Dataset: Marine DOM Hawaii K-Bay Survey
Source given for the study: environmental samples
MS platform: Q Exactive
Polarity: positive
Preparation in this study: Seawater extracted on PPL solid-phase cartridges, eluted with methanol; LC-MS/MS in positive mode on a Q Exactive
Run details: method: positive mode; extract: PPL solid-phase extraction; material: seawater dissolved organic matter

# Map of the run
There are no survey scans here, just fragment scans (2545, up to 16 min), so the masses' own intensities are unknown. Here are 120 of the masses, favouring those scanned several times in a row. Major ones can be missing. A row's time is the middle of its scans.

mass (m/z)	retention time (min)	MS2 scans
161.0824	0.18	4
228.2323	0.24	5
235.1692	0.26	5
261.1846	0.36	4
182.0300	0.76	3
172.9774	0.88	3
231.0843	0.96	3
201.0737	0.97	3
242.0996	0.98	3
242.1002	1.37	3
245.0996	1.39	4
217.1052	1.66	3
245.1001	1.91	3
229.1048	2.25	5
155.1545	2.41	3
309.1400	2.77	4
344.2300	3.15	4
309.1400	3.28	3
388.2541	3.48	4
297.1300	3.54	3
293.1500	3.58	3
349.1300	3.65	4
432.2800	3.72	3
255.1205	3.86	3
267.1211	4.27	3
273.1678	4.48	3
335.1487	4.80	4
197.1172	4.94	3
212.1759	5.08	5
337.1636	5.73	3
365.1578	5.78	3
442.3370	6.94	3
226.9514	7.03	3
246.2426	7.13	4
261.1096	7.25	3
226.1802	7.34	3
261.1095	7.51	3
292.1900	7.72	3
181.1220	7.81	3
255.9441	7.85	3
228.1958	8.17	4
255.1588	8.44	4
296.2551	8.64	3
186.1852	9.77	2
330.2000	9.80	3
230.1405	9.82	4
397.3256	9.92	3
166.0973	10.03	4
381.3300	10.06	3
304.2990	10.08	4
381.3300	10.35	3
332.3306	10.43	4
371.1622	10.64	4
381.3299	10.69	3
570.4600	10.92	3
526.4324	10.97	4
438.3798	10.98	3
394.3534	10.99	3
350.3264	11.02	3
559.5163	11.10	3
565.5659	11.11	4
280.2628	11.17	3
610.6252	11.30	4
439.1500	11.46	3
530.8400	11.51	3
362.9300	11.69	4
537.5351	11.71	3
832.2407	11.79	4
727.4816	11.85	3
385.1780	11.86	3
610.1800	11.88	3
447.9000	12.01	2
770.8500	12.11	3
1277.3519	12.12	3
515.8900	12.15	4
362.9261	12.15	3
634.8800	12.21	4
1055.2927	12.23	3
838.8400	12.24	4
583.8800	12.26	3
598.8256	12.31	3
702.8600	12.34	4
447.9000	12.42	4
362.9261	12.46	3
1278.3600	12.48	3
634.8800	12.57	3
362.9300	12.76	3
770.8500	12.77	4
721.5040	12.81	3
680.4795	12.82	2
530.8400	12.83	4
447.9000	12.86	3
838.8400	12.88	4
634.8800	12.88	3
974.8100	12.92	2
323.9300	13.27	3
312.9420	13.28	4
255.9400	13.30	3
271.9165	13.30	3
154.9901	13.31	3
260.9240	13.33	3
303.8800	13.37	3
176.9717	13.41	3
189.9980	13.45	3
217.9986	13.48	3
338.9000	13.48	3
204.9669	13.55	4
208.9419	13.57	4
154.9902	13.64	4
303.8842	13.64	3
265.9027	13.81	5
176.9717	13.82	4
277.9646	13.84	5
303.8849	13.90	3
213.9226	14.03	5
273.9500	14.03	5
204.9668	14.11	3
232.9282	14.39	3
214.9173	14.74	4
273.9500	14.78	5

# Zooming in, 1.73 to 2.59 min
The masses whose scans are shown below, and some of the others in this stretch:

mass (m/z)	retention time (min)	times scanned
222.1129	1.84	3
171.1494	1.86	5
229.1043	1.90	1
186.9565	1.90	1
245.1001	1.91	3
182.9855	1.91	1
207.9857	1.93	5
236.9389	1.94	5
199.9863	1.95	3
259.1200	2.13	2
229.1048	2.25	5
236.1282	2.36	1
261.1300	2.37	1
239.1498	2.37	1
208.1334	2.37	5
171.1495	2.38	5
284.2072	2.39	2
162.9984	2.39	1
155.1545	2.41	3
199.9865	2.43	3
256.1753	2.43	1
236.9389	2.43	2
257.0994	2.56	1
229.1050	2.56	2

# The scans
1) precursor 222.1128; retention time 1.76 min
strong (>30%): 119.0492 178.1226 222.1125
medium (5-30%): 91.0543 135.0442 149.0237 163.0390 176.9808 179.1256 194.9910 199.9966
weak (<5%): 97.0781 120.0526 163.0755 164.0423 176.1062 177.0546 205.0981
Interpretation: Losses from the precursor: CO2 to 178.1226, C3H9N to 163.0390. Tentative composition C12H16NO3+.

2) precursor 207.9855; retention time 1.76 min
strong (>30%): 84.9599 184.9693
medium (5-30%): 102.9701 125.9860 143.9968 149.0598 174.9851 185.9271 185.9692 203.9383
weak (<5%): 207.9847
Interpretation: Reads as inorganic or metal-containing ion.

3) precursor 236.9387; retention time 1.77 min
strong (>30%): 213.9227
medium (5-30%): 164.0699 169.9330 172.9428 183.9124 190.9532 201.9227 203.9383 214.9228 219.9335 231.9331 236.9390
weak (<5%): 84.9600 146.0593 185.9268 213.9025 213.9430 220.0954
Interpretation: Reads as inorganic or metal-containing ion.

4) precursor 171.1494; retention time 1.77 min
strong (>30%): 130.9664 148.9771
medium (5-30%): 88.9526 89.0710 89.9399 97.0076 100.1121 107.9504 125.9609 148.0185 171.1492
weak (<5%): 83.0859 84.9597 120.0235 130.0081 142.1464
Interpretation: Tentative composition C9H19N2O+. Some main peaks are unassigned, so the spectrum may be mixed.

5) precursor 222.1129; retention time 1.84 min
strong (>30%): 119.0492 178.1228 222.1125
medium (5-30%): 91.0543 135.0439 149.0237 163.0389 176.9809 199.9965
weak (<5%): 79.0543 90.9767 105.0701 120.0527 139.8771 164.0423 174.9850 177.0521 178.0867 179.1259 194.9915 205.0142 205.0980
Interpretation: Losses from the precursor: CO2 to 178.1228, C3H9N to 163.0389. Tentative composition C12H16NO3+.

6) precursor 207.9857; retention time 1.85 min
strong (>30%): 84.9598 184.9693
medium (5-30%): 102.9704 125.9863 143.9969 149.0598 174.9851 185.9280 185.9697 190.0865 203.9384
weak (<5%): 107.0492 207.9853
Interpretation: Reads as inorganic or metal-containing ion.

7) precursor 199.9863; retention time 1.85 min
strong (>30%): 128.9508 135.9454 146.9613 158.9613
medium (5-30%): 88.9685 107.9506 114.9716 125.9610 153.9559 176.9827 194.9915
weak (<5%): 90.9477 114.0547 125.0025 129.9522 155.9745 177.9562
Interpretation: Reads as inorganic or metal-containing ion.

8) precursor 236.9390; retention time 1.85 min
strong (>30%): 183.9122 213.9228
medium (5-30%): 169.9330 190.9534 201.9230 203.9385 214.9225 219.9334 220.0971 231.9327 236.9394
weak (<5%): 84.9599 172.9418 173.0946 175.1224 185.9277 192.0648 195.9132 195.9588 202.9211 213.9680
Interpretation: Reads as inorganic or metal-containing ion.

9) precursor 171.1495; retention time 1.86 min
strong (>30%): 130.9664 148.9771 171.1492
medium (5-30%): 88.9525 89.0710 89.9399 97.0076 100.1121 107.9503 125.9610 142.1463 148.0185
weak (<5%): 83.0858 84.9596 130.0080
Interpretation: Tentative composition C9H19N2O+. Some main peaks are unassigned, so the spectrum may be mixed.

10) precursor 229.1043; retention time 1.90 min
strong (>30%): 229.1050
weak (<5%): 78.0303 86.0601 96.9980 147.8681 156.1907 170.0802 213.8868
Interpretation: Tentative composition C9H18NaO5+. A better scan would help confirm this.

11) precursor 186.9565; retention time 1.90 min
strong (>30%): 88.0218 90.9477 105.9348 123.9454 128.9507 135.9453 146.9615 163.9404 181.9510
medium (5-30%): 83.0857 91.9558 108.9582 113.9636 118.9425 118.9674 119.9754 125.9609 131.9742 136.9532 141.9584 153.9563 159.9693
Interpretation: Reads as inorganic or metal-containing ion.

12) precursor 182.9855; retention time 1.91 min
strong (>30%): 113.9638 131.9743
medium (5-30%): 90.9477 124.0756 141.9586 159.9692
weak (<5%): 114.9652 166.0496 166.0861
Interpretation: Reads as inorganic or metal-containing ion.

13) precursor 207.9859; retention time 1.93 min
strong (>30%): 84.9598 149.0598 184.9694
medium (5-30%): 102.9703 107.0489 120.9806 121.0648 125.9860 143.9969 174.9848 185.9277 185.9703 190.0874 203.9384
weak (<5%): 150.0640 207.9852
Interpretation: Reads as inorganic or metal-containing ion.

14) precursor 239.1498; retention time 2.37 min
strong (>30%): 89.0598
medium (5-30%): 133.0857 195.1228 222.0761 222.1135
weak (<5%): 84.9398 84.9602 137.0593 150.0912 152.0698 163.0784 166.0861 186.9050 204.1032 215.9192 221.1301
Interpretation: Likely pentaethylene glycol, OCCOCCOCCOCCOCCO (C10H22O6, [M+H]+). Class: Organooxygen compounds. A better scan would help confirm this.
Candidates for C10H22O6 [M+H]+, with the chance of each:
  78% pentaethylene glycol, OCCOCCOCCOCCOCCO
  22% something else

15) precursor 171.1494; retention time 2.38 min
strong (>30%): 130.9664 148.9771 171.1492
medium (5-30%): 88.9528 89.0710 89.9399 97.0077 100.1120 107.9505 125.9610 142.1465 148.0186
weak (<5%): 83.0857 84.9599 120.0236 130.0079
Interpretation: Tentative composition C9H19N2O+. Some main peaks are unassigned, so the spectrum may be mixed.

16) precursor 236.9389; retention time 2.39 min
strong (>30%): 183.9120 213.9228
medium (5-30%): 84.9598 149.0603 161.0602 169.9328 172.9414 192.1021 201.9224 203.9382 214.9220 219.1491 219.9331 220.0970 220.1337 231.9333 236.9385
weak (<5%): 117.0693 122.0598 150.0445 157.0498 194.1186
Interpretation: Reads as inorganic or metal-containing ion.

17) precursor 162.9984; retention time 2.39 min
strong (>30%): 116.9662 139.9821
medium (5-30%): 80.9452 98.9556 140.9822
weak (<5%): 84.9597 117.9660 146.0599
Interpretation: Reads as inorganic or metal-containing ion.

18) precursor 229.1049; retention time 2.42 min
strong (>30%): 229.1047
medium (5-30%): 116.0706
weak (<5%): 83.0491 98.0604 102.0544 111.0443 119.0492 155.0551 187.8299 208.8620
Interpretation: Unknown.

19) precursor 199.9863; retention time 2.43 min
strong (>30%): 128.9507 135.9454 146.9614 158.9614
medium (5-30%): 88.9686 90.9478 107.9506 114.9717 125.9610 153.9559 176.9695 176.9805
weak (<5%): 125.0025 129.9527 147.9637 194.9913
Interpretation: Reads as inorganic or metal-containing ion.

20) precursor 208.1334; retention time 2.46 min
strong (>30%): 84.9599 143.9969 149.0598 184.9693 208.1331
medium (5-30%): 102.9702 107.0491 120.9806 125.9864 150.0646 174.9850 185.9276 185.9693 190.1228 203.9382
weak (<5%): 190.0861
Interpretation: Losses from the precursor: C3H9N to 149.0598. Tentative composition C12H18NO2+. The call may need more than this one scan. Some main peaks are unassigned, so the spectrum may be mixed.

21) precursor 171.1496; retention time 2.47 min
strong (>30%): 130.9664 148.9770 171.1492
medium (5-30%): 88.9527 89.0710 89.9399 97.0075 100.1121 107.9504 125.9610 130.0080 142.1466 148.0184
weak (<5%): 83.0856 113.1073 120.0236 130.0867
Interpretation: Likely formula C9H18N2O ([M+H]+, ion C9H19N2O+). Some main peaks are unassigned, so the spectrum may be mixed.

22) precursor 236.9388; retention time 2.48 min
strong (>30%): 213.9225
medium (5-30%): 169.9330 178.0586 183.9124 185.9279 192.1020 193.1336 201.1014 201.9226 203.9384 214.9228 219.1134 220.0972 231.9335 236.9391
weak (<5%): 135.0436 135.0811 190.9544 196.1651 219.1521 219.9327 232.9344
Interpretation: Reads as inorganic or metal-containing ion.

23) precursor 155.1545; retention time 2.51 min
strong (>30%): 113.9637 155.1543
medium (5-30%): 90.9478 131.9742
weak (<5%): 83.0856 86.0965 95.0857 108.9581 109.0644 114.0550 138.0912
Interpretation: The ion is C9H19N2+. A better scan would help confirm this.

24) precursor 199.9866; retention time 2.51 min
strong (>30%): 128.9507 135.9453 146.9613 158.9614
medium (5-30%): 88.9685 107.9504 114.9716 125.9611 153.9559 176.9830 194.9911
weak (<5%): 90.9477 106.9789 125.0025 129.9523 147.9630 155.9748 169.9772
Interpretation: Reads as inorganic or metal-containing ion.

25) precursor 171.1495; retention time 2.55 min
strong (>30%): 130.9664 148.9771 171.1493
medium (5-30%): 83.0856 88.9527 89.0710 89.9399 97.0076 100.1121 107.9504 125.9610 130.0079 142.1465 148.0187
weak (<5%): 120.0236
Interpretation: Tentative composition C9H19N2O+. Some main peaks are unassigned, so the spectrum may be mixed.

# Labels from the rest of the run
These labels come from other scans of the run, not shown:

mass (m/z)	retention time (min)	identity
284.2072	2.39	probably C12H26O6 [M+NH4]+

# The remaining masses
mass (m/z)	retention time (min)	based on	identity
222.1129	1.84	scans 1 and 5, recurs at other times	tentatively C12H16NO3+ (perhaps background, or a peak's tail)
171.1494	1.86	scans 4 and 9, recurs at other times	tentatively C9H19N2O+ (the spectrum may be mixed) (perhaps background, or a peak's tail)
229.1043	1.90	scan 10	tentatively C9H18NaO5+
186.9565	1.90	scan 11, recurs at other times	probably an inorganic or metal-containing ion (perhaps background, or a peak's tail)
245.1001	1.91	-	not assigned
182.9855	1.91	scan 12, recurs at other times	probably an inorganic or metal-containing ion (perhaps background, or a peak's tail)
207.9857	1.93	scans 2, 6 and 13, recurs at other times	probably an inorganic or metal-containing ion (perhaps background, or a peak's tail)
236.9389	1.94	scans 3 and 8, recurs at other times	probably an inorganic or metal-containing ion (perhaps background, or a peak's tail)
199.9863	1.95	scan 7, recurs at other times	probably an inorganic or metal-containing ion (perhaps background, or a peak's tail)
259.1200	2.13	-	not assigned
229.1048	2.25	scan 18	not assigned
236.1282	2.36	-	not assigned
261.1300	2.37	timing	probably [M+Na]+ of the molecule that gives 239.1498 (likely pentaethylene glycol), usually a lab contaminant
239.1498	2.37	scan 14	likely pentaethylene glycol, C10H22O6 [M+H]+, usually a lab contaminant
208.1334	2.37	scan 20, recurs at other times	tentatively C12H18NO2+ (the spectrum may be mixed) (perhaps background, or a peak's tail)
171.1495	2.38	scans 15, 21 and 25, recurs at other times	probably C9H18N2O [M+H]+ (the spectrum may be mixed) (perhaps background, or a peak's tail)
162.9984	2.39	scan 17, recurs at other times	probably an inorganic or metal-containing ion (perhaps background, or a peak's tail)
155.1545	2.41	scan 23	probably C9H19N2+
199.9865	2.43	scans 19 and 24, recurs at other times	probably an inorganic or metal-containing ion (perhaps background, or a peak's tail)
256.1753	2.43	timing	probably [M+NH4]+ of the molecule that gives 239.1498 (likely pentaethylene glycol), usually a lab contaminant
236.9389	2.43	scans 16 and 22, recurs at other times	probably an inorganic or metal-containing ion (perhaps background, or a peak's tail)
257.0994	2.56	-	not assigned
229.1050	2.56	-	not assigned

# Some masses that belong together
- At 2.37 min, 3 masses probably come from one molecule, likely pentaethylene glycol (C10H22O6), usually a lab contaminant: 239.1498 [M+H]+, 261.1300 [M+Na]+ and 256.1753 [M+NH4]+.